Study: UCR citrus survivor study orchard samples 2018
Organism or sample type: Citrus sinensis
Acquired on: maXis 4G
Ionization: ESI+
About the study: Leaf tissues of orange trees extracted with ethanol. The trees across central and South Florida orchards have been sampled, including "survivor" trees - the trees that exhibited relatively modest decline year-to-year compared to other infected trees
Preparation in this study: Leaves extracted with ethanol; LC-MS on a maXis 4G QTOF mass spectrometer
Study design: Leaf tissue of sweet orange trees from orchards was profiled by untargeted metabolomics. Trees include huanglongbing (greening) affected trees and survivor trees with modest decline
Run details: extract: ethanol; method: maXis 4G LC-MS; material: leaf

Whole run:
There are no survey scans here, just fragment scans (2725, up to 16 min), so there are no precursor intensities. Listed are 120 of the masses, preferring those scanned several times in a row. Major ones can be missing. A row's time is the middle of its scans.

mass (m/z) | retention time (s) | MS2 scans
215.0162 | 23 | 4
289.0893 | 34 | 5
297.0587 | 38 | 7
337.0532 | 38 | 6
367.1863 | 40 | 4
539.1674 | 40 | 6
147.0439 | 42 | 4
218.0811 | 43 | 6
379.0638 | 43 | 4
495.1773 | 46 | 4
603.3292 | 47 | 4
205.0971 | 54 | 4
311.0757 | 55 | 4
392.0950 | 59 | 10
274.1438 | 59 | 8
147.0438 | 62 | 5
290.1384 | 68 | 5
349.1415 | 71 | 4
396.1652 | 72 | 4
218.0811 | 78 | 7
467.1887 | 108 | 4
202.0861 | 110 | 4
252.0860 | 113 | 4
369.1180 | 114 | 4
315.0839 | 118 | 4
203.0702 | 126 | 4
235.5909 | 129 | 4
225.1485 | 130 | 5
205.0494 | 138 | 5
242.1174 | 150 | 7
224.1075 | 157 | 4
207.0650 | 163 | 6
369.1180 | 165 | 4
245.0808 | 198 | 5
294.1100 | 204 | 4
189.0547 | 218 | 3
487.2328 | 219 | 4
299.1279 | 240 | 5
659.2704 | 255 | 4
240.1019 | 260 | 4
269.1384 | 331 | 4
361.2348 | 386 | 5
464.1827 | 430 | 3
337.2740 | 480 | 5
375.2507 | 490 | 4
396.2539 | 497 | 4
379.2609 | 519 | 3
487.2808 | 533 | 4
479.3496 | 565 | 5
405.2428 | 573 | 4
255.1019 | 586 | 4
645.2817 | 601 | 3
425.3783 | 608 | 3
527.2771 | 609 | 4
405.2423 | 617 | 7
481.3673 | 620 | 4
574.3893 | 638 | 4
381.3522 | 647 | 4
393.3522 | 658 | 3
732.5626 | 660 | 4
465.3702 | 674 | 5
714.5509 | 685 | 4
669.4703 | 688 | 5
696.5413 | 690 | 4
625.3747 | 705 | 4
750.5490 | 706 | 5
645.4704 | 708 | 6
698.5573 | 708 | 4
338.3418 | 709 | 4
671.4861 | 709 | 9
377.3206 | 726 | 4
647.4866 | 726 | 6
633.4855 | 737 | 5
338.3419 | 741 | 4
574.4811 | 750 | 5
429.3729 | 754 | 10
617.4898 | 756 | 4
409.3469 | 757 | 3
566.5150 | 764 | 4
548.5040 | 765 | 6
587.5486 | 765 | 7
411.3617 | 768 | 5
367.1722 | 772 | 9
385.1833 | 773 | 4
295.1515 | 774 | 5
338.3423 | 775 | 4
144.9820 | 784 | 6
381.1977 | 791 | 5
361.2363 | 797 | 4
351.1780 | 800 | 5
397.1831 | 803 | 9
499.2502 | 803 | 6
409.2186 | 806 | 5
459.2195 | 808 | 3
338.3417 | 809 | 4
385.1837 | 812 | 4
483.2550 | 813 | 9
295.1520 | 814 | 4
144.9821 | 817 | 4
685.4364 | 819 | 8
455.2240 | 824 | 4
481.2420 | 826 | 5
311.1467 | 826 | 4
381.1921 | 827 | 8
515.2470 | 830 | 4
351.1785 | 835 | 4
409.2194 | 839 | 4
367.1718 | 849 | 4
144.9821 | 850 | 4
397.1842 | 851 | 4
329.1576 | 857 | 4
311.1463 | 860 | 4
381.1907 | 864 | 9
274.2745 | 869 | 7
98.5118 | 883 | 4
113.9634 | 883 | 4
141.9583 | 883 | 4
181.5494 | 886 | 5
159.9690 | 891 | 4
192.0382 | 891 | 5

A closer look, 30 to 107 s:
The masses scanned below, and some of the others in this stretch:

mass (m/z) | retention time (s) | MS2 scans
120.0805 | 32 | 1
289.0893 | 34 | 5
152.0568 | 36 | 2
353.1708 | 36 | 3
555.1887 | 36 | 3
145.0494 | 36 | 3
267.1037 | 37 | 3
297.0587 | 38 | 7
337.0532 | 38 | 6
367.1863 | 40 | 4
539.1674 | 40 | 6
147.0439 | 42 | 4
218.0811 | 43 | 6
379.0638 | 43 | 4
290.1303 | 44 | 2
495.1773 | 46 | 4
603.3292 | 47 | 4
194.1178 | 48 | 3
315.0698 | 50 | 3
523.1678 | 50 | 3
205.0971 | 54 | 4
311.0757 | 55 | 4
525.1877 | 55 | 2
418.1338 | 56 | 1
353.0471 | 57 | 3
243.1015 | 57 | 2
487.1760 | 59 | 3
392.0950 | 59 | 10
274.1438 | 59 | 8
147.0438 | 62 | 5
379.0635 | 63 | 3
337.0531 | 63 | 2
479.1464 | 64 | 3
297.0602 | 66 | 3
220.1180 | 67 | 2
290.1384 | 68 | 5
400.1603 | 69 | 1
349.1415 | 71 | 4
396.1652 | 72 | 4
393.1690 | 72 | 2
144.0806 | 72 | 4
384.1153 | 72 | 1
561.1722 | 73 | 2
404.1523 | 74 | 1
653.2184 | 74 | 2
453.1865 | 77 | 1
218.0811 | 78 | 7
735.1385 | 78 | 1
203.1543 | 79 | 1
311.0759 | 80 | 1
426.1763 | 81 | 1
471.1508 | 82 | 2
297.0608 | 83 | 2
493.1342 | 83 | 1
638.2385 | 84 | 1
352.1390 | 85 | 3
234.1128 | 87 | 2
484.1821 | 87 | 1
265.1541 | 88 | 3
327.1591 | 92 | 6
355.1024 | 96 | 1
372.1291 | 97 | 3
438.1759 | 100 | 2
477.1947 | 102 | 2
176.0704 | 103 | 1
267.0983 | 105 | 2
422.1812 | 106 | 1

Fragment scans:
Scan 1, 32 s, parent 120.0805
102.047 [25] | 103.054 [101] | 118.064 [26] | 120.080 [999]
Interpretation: Ion formula C8H10N+; adduct and structure open. Confidence 1.00.
Fragment ions: 103.054 C8H7+ (NH3 lost); 120.080 C8H10N+ precursor

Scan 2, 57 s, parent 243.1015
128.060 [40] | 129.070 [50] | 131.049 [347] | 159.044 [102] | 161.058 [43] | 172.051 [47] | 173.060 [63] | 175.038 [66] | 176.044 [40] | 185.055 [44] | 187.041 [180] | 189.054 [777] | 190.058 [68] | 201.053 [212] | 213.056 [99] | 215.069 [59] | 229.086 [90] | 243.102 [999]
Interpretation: Ion formula C15H15O3+; adduct and structure open. Confidence 1.00. Likely class: Coumarins and derivatives.
Fragment ions: 129.070 C10H9+; 131.049 C9H7O+; 159.044 C10H7O2+ (C5H8O lost); 173.060 C11H9O2+ (C4H6O lost); 175.038 C10H7O3+ (C5H8 lost); 189.054 C11H9O3+ (C4H6 lost); 213.056 C13H9O3+ (C2H6 lost); 229.086 C14H13O3+ (CH2 lost); 243.102 C15H15O3+ precursor

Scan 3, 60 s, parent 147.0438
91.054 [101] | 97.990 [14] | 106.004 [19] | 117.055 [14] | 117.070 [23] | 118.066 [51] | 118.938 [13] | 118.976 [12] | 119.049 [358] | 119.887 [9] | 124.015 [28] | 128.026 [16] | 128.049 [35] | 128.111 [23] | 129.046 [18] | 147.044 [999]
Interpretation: Ion formula C9H7O2+; adduct and structure open. Confidence 1.00.
Fragment ions: 91.054 C7H7+ (C2O2 lost); 119.049 C8H7O+ (CO lost); 147.044 C9H7O2+ precursor

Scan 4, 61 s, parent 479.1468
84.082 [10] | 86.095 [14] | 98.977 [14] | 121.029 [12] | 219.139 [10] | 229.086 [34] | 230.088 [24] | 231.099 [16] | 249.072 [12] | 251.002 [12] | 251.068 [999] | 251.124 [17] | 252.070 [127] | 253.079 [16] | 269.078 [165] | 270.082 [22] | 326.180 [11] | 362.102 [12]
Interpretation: Ion formula C28H24NaO6+; adduct and structure open. Confidence 0.99. Likely class: Coumarins and derivatives.
Fragment ions: 251.068 C14H12NaO3+; 269.078 C14H14NaO4+

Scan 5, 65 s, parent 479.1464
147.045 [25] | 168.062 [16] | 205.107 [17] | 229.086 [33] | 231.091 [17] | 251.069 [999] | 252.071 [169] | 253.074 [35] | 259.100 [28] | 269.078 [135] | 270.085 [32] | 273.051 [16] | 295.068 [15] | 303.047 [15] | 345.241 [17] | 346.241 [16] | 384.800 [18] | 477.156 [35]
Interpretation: Ion formula C28H24NaO6+; adduct and structure open. Confidence 0.99.
Fragment ions: 251.069 C16H11O3+; 269.078 C14H14NaO4+

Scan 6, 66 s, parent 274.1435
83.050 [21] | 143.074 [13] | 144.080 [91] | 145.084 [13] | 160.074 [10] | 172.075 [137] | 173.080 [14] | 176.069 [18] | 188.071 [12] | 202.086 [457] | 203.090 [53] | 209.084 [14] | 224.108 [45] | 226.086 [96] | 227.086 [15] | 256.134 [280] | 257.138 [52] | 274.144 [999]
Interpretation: Likely formula C16H19NO3 ([M+H]+, ion C16H20NO3+). Confidence 0.92.
Chance of each structure: COc1c(CC2OC2(C)C)c(=O)n(C)c2ccccc12 as [M+H]+ (0.14); Edulinine, COc1c(CC(O)C(C)(C)O)c(=O)n(C)c2ccccc12 as [M+H-H2O]+ (0.11); Orijanone, COc1c(CC(=O)C(C)C)c(=O)n(C)c2ccccc12 as [M+H]+ (0.11); COc1c2c(nc3c(C)cccc13)OC(C(C)(C)O)C2 as [M+H]+ (in silico) (0.06); not listed (0.58)
Fragment ions: 83.050 C5H7O+; 144.080 C10H10N+; 172.075 C11H10NO+; 202.086 C12H12NO2+ (C4H8O lost); 226.086 C14H12NO2+; 256.134 C16H18NO2+ (H2O lost); 274.144 C16H20NO3+ precursor

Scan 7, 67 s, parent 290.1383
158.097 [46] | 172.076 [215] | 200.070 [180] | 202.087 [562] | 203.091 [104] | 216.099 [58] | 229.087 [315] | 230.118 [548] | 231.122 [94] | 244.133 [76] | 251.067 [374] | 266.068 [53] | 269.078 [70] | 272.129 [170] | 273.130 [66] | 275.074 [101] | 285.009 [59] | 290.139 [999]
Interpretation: Likely formula C16H19NO4 ([M+H]+, ion C16H20NO4+). Confidence 0.96. Likely class: Quinolines and derivatives.
Fragment ions: 158.097 C11H12N+; 172.076 C11H10NO+; 200.070 C12H10NO2+ (C4H10O2 lost); 202.087 C12H12NO2+ (C4H8O2 lost); 229.087 C14H13O3+ (C2H7NO lost); 230.118 C14H16NO2+ (C2H4O2 lost); 244.133 C15H18NO2+ (CH2O2 lost); 290.139 C16H20NO4+ precursor

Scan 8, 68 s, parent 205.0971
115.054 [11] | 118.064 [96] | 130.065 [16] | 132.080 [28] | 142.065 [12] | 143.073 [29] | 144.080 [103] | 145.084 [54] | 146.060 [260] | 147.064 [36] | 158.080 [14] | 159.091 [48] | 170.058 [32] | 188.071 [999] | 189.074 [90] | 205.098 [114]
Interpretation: Level 2: Tryptophan | C11H12N2O2 | [M+H]+ | C(=O)(O)C(N)Cc1c[nH]c2ccccc12 Alternative with the same formula: O=C(O)CNCc1c[nH]c2ccccc12. Class: Organoheterocyclic compounds / Indoles and derivatives.
Fragment ions: 115.054 C9H7+ (C2H6N2O2 lost); 118.064 C8H8N+ (C3H5NO2 lost); 130.065 C9H8N+ (C2H5NO2 lost); 142.065 C10H8N+ (CH5NO2 lost); 144.080 C10H10N+ (CH3NO2 lost); 146.060 C9H8NO+ (C2H5NO lost); 159.091 C10H11N2+ (CH2O2 lost); 188.071 C11H10NO2+ (NH3 lost); 205.098 C11H13N2O2+ precursor

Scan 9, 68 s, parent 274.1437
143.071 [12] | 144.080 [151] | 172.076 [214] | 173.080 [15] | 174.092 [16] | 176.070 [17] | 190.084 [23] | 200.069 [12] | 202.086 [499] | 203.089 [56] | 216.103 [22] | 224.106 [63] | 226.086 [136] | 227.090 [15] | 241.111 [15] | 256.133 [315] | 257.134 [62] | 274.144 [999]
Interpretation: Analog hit: Ribalinine | Cn1c2c(c(=O)c3ccccc31)CC(O)C(C)(C)O2 | [M+H]+ | delta +14.0157 | +CH2. So [M+H]+ of C16H19NO3. The link is tentative.
Fragment ions: 143.071 C7H11O3+; 144.080 C10H10N+; 172.076 C11H10NO+; 174.092 C11H12NO+; 176.070 C10H10NO2+ (C6H10O lost); 200.069 C12H10NO2+ (C4H10O lost); 202.086 C12H12NO2+ (C4H8O lost); 224.106 C15H14NO+; 226.086 C14H12NO2+; 256.133 C16H18NO2+ (H2O lost); 274.144 C16H20NO3+ precursor

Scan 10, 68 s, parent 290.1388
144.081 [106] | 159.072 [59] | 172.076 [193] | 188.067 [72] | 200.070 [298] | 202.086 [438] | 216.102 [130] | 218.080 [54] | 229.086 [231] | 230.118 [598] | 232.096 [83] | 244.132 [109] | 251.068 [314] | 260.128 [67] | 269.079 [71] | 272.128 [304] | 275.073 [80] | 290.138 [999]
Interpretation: Likely formula C16H19NO4 ([M+H]+, ion C16H20NO4+). Confidence 0.93. Likely class: Quinolines and derivatives.
Fragment ions: 144.081 C10H10N+; 172.076 C11H10NO+; 200.070 C12H10NO2+ (C4H10O2 lost); 202.086 C12H12NO2+ (C4H8O2 lost); 216.102 C13H14NO2+ (C3H6O2 lost); 218.080 C12H12NO3+ (C4H8O lost); 229.086 C14H13O3+ (C2H7NO lost); 230.118 C14H16NO2+ (C2H4O2 lost); 232.096 C13H14NO3+ (C3H6O lost); 244.132 C15H18NO2+ (CH2O2 lost); 260.128 C15H18NO3+ (CH2O lost); 272.128 C16H18NO3+ (H2O lost); 290.138 C16H20NO4+ precursor

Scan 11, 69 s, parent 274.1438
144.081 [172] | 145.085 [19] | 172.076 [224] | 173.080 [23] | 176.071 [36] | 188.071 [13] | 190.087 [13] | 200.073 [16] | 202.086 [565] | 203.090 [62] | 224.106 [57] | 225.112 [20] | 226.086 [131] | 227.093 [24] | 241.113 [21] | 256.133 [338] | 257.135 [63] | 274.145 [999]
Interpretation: Likely formula C16H19NO3 ([M+H]+, ion C16H20NO3+). Confidence 0.93. Likely class: Quinolines and derivatives.
Chance of each structure: COc1c(CC2OC2(C)C)c(=O)n(C)c2ccccc12 as [M+H]+ (0.14); Edulinine, COc1c(CC(O)C(C)(C)O)c(=O)n(C)c2ccccc12 as [M+H-H2O]+ (0.11); Orijanone, COc1c(CC(=O)C(C)C)c(=O)n(C)c2ccccc12 as [M+H]+ (0.11); COc1c2c(nc3c(C)cccc13)OC(C(C)(C)O)C2 as [M+H]+ (in silico) (0.06); not listed (0.58)
Fragment ions: 144.081 C10H10N+; 172.076 C11H10NO+; 202.086 C12H12NO2+ (C4H8O lost); 224.106 C15H14NO+; 226.086 C14H12NO2+; 256.133 C16H18NO2+ (H2O lost); 274.145 C16H20NO3+ precursor

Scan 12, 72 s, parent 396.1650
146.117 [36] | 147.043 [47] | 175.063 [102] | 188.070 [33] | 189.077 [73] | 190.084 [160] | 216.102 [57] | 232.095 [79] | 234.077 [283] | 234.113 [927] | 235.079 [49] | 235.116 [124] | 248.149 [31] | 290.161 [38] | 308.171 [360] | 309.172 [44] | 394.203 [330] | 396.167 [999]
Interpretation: Likely formula C19H25NO8 ([M+H]+, ion C19H26NO8+). This scan alone may not settle the call. Confidence 0.71.
Fragment ions: 147.043 C9H7O2+; 175.063 C10H9NO2+•; 216.102 C13H14NO2+; 232.095 C13H14NO3+; 234.077 C12H12NO4+; 234.113 C13H16NO3+; 396.167 C19H26NO8+ precursor

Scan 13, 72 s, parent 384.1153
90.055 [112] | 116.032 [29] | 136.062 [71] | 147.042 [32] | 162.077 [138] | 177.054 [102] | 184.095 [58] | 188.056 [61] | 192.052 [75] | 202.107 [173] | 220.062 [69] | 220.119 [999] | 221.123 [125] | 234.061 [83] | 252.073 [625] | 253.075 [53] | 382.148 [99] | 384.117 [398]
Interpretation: [M+H]+ of C14H17N5O8, probably S-N6-succinyladenosine, O=C(O)CC(Nc1ncnc2c1ncn2C1OC(CO)C(O)C1O)C(=O)O. Confidence 0.74.
Chance of each structure for C14H17N5O8 [M+H]+: S-N6-succinyladenosine, O=C(O)CC(Nc1ncnc2c1ncn2C1OC(CO)C(O)C1O)C(=O)O (0.74); not listed (0.26)
Fragment ions: 90.055 C3H8NO2+; 136.062 C5H6N5+ protonated adenine; 162.077 C7H8N5+; 177.054 C10H9O3+; 188.056 C8H6N5O+; 192.052 C7H6N5O2+; 252.073 C9H10N5O4+ (piece *n1cnc2c(NC(CC(=O)O)C(=O)O)ncnc21); 384.117 C14H18N5O8+ precursor

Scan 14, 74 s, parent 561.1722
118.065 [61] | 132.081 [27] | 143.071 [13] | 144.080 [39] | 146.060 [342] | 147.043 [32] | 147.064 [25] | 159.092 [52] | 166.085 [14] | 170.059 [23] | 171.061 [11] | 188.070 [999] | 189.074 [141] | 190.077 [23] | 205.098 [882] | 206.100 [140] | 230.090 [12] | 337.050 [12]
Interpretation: Small ions: 159.092 C10H11N2+, 118.065 C8H8N+. Candidate ion formulas, none certain: C18H35N4O12P2+, score 0.13.

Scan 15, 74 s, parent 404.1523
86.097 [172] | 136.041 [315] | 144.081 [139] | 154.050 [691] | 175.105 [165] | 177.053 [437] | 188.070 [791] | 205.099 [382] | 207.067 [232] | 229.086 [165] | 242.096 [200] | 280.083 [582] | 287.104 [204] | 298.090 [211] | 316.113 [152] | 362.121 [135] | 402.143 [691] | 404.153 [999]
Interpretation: Small ions: 154.050 C7H8NO3+, 144.081 C10H10N+, 86.097 C5H12N+.

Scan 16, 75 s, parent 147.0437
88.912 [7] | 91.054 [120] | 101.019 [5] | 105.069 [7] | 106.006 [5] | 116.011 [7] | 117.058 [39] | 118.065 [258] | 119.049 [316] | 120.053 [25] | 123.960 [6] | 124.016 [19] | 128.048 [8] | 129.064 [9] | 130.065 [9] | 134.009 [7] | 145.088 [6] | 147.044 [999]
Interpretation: Ion formula C9H7O2+; adduct and structure open. This scan alone may not settle the call. Confidence 0.97.
Fragment ions: 91.054 C7H7+ (C2O2 lost); 119.049 C8H7O+ (CO lost); 147.044 C9H7O2+ precursor

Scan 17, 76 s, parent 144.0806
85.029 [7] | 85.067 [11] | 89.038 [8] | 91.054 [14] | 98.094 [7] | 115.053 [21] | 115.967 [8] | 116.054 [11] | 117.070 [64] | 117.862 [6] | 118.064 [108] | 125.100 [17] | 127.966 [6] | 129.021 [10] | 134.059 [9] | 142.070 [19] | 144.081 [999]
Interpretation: Ion formula C10H10N+; adduct and structure open. This scan alone may not settle the call.

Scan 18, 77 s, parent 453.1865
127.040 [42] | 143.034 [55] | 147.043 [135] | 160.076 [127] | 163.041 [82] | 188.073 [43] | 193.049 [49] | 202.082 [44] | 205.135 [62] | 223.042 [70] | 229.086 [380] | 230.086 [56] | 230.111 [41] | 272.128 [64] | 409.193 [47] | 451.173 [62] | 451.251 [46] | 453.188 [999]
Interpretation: Likely formula C21H28N2O9 ([M+H]+, ion C21H29N2O9+). This scan alone may not settle the call. Confidence 0.90.
Chance of each structure for C21H28N2O9 [M+H]+: CN(C)CCc1c[nH]c2ccc(OC3OC(COC(=O)CC(=O)O)C(O)C(O)C3O)cc12 (in silico) (0.10); CN(C)CCc1c[nH]c2cccc(OC3OC(COC(=O)CC(=O)O)C(O)C(O)C3O)c12 (in silico) (0.05); not listed (0.85)
Fragment ions: 127.040 C6H7O3+; 143.034 C6H7O4+; 147.043 C9H7O2+; 160.076 C10H10NO+; 193.049 C10H9O4+; 229.086 C14H13O3+; 230.086 C6H16NO8+; 272.128 C16H18NO3+; 453.188 C21H29N2O9+ precursor

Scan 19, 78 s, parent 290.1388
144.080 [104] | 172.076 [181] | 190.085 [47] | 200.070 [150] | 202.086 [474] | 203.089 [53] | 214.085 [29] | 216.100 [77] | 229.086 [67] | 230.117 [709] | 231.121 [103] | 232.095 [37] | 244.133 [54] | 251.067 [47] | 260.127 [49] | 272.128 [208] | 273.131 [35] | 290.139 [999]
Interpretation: Likely formula C16H19NO4 ([M+H]+, ion C16H20NO4+). Confidence 0.98. Likely class: Quinolines and derivatives.
Fragment ions: 144.080 C10H10N+; 172.076 C11H10NO+; 190.085 C11H12NO2+; 200.070 C12H10NO2+ (C4H10O2 lost); 202.086 C12H12NO2+ (C4H8O2 lost); 214.085 C13H12NO2+ (C3H8O2 lost); 229.086 C14H13O3+ (C2H7NO lost); 230.117 C14H16NO2+ (C2H4O2 lost); 244.133 C15H18NO2+ (CH2O2 lost); 260.127 C15H18NO3+ (CH2O lost); 272.128 C16H18NO3+ (H2O lost); 290.139 C16H20NO4+ precursor

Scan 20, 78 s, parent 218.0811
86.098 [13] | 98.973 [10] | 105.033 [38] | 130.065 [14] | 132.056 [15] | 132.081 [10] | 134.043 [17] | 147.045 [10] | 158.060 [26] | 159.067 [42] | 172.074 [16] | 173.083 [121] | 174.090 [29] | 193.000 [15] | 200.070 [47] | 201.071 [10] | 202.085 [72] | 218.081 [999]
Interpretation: Likely formula C12H11NO3 ([M+H]+, ion C12H12NO3+). Confidence 0.83.
Chance of each structure for C12H11NO3 [M+H]+: 2-(1-methyl-4-oxoquinolin-2-yl)acetic acid, Cn1c(CC(=O)O)cc(=O)c2ccccc21 (0.34); 2-(1-methyl-2-oxoquinolin-4-yl)acetic acid, Cn1c(=O)cc(CC(=O)O)c2ccccc21 (0.05); not listed (0.61)
Fragment ions: 105.033 C7H5O+; 130.065 C9H8N+ (C3H4O3 lost); 132.056 C9H8O+•; 132.081 C9H10N+ (C3H2O3 lost); 147.045 C9H7O2+ (C3H5NO lost); 158.060 C10H8NO+ (C2H4O2 lost); 159.067 C10H9NO+•; 173.083 C11H11NO+•; 200.070 C12H10NO2+ (H2O lost); 218.081 C12H12NO3+ precursor

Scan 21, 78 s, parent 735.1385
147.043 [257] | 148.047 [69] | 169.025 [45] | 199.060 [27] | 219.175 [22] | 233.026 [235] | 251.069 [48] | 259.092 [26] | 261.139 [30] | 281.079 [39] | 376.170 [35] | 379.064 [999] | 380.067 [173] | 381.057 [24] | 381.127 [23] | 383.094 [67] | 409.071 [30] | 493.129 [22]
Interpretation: Ion formula C30H32NaO20+; adduct and structure open. Confidence 0.98.
Fragment ions: 147.043 C9H7O2+; 233.026 C6H10NaO8+; 251.069 C16H11O3+; 383.094 C15H20NaO10+

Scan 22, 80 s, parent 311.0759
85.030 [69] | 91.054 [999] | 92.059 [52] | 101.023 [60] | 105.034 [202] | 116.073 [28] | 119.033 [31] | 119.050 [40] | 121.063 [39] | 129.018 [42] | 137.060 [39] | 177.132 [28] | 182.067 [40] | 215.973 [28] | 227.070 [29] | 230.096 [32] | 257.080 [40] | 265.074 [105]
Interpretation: Small ions: 101.023 C4H5O3+, 91.054 C7H7+.

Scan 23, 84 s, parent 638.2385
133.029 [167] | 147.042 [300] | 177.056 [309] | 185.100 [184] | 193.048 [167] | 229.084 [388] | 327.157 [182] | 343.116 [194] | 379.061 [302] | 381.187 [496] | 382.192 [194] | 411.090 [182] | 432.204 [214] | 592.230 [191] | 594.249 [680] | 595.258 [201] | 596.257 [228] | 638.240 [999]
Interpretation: Neutral losses: CO2 to 594.249, CH2O2 to 592.230.

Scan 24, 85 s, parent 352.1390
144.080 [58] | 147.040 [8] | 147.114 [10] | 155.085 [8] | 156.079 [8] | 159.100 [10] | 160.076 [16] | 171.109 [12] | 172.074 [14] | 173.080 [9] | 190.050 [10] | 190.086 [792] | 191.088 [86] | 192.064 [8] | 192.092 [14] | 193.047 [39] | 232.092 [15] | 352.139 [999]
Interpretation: Likely formula C17H21NO7 ([M+H]+, ion C17H22NO7+). Confidence 0.95. Likely class: Quinolines and derivatives.
Chance of each structure for C17H21NO7 [M+H]+: Cn1c(=O)cc(COC2OC(CO)C(O)C(O)C2O)c2ccccc21 (in silico) (0.09); Cn1c(COC2OC(CO)C(O)C(O)C2O)cc(=O)c2ccccc21 (in silico) (0.08); not listed (0.83)
Fragment ions: 144.080 C10H10N+; 190.086 C11H12NO2+; 352.139 C17H22NO7+ precursor

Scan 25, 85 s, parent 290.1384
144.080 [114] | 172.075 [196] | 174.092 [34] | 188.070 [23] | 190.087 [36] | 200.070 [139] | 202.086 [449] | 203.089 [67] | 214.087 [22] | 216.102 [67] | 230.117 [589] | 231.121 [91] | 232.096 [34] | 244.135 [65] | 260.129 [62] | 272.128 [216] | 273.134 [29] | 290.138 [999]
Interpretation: Likely formula C16H19NO4 ([M+H]+, ion C16H20NO4+). Confidence 0.98. Likely class: Quinolines and derivatives.
Fragment ions: 144.080 C10H10N+; 172.075 C11H10NO+; 174.092 C11H12NO+; 190.087 C11H12NO2+; 200.070 C12H10NO2+ (C4H10O2 lost); 202.086 C12H12NO2+ (C4H8O2 lost); 216.102 C13H14NO2+ (C3H6O2 lost); 230.117 C14H16NO2+ (C2H4O2 lost); 232.096 C13H14NO3+ (C3H6O lost); 260.129 C15H18NO3+ (CH2O lost); 272.128 C16H18NO3+ (H2O lost); 290.138 C16H20NO4+ precursor

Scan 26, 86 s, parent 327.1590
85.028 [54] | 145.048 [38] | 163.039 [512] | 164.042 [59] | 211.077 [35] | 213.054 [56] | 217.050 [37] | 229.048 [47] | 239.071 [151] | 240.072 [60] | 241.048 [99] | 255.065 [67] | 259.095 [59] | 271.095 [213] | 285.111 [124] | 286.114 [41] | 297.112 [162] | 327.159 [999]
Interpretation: Likely formula C20H22O4 ([M+H]+, ion C20H23O4+). Confidence 0.98.
Chance of each structure for C20H22O4 [M+H]+: C=CC(C)(C)c1c(OC)c2c(c3ccc(=O)oc13)OC(C)(C)C=C2 (0.10); Dentatin, C=CC(C)(C)c1c2c(c(OC)c3ccc(=O)oc13)C=CC(C)(C)O2 (0.08); not listed (0.82)
Fragment ions: 85.028 C4H5O2+; 163.039 C9H7O3+; 213.054 C13H9O3+; 217.050 C12H9O4+; 239.071 C15H11O3+ (C5H12O lost); 241.048 C14H9O4+ (C6H14 lost); 255.065 C15H11O4+ (C5H12 lost); 259.095 C15H15O4+ (C5H8 lost); 271.095 C16H15O4+ (C4H8 lost); 285.111 C17H17O4+ (C3H6 lost); 297.112 C18H17O4+ (C2H6 lost); 327.159 C20H23O4+ precursor

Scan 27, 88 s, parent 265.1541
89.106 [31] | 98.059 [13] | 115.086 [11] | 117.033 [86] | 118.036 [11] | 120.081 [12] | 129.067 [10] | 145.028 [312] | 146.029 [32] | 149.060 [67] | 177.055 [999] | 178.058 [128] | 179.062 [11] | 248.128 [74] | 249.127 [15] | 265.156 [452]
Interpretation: [M+H]+, C14H20N2O3, COc1cc(C=CC(=O)NCCCCN)ccc1O, Feruloylputrescine [level 2]. Class: Cinnamic acids and derivatives.
Fragment ions: 115.086 C5H11N2O+ (piece *C(=O)NCCCCN); 117.033 C8H5O+; 145.028 C9H5O2+; 149.060 C9H9O2+ (piece *C=Cc1ccc(O)c(OC)c1); 177.055 C10H9O3+ feruloyl acylium; 248.128 C14H18NO3+ (NH3 lost); 265.156 C14H21N2O3+ precursor

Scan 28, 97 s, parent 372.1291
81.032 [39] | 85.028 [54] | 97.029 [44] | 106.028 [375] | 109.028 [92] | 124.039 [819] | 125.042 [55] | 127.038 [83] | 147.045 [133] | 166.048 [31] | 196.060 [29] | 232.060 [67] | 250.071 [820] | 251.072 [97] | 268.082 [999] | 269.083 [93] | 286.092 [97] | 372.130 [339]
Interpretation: Likely formula C16H21NO9 ([M+H]+, ion C16H22NO9+). Confidence 0.99.
Chance of each structure for C16H21NO9 [M+H]+: CC(C)(OC1OC(COC(=O)c2cccnc2)C(O)C(O)C1O)C(=O)O (in silico) (0.13); not listed (0.87)
Fragment ions: 85.028 C4H5O2+; 97.029 C5H5O2+; 106.028 C6H4NO+; 109.028 C6H5O2+; 124.039 C6H6NO2+; 127.038 C6H7O3+; 147.045 C9H7O2+; 250.071 C12H12NO5+; 268.082 C12H14NO6+; 286.092 C12H16NO7+ (C4H6O2 lost); 372.130 C16H22NO9+ precursor

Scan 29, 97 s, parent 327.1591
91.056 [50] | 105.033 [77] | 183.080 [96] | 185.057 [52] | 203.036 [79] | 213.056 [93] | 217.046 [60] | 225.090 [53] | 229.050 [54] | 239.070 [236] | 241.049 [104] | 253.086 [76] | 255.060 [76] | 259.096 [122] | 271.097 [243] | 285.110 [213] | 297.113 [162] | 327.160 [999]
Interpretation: Likely formula C20H22O4 ([M+H]+, ion C20H23O4+). Confidence 0.96.
Chance of each structure for C20H22O4 [M+H]+: Dentatin, C=CC(C)(C)c1c2c(c(OC)c3ccc(=O)oc13)C=CC(C)(C)O2 (0.29); C=CC(C)(C)c1c(OC)c2c(c3ccc(=O)oc13)OC(C)(C)C=C2 (0.17); not listed (0.54)
Fragment ions: 105.033 C7H5O+; 183.080 C13H11O+; 225.090 C15H13O2+; 229.050 C13H9O4+ (C7H14 lost); 239.070 C15H11O3+ (C5H12O lost); 241.049 C14H9O4+ (C6H14 lost); 253.086 C16H13O3+ (C4H10O lost); 259.096 C15H15O4+ (C5H8 lost); 271.097 C16H15O4+ (C4H8 lost); 285.110 C17H17O4+ (C3H6 lost); 297.113 C18H17O4+ (C2H6 lost); 327.160 C20H23O4+ precursor

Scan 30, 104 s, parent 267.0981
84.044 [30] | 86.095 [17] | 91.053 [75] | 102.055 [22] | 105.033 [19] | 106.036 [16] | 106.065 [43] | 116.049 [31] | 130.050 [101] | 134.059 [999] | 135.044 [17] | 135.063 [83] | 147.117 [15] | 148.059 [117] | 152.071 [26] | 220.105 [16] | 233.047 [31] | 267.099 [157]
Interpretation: Likely formula C12H14N2O5 ([M+H]+, ion C12H15N2O5+). Confidence 0.96. Likely class: Carboxylic acids and derivatives.
Chance of each structure for C12H14N2O5 [M+H]+: CNc1ccccc1C(=O)NC(CC(=O)O)C(=O)O (in silico) (0.21); not listed (0.79)
Fragment ions: 91.053 C7H7+; 106.065 C7H8N+; 130.050 C5H8NO3+; 134.059 C8H8NO+; 267.099 C12H15N2O5+ precursor

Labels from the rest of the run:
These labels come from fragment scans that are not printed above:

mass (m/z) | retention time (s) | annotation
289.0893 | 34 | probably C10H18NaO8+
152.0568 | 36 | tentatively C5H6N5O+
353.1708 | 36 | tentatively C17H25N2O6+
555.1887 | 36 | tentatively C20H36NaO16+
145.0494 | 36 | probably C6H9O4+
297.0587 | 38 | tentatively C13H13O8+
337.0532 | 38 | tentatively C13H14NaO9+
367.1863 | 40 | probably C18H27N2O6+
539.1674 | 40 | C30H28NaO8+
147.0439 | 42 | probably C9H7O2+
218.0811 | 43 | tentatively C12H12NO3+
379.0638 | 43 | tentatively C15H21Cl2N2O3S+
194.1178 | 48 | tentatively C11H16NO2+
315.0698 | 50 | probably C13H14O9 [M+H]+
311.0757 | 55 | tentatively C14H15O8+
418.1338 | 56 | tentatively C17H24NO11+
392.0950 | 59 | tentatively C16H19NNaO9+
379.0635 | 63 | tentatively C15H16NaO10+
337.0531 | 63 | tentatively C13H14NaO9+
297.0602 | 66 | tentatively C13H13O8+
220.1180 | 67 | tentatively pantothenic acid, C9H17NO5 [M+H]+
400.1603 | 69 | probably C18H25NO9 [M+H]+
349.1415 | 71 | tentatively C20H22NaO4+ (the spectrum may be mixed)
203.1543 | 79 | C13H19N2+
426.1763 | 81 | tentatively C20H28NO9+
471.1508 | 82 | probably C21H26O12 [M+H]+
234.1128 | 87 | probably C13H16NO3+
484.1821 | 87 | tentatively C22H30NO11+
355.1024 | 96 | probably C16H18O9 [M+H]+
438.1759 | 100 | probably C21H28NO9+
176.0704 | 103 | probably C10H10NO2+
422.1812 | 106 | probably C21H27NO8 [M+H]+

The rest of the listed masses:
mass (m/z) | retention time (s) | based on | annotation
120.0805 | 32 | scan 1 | C8H10N+
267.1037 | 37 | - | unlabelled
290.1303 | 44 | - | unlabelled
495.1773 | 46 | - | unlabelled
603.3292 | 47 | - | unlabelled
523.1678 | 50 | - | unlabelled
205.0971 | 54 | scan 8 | putatively Tryptophan or an isomer, C11H12N2O2 [M+H]+
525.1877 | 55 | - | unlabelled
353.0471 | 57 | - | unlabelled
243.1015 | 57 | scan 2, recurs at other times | C15H15O3+ (perhaps background, or a peak's tail)
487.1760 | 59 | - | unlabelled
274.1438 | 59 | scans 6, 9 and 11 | probably C16H19NO3 [M+H]+
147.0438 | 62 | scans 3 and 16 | C9H7O2+
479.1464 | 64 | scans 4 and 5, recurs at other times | C28H24NaO6+ (perhaps background, or a peak's tail)
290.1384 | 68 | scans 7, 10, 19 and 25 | probably C16H19NO4 [M+H]+
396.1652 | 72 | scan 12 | probably C19H25NO8 [M+H]+
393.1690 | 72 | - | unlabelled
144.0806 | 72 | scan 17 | probably C10H10N+
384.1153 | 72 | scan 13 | likely S-N6-succinyladenosine, C14H17N5O8 [M+H]+
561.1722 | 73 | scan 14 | unlabelled
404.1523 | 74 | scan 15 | unlabelled
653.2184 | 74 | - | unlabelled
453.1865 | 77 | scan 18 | probably C21H28N2O9 [M+H]+
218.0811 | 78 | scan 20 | probably C12H11NO3 [M+H]+
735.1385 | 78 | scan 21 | C30H32NaO20+
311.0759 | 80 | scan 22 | unlabelled
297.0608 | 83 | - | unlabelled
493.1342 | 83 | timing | probably [M+Na]+ of the molecule that gives 471.1508 (C21H26O12)
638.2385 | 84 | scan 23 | unlabelled
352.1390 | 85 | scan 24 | probably C17H21NO7 [M+H]+
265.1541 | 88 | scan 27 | putatively Feruloylputrescine, C14H20N2O3 [M+H]+
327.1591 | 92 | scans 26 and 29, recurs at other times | probably C20H22O4 [M+H]+ (perhaps background, or a peak's tail)
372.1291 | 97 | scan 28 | probably C16H21NO9 [M+H]+
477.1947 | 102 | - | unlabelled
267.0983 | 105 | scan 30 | probably C12H14N2O5 [M+H]+

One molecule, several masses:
- At 82 s, 2 masses probably come from one molecule, C21H26O12: 471.1508 [M+H]+ and 493.1342 [M+Na]+.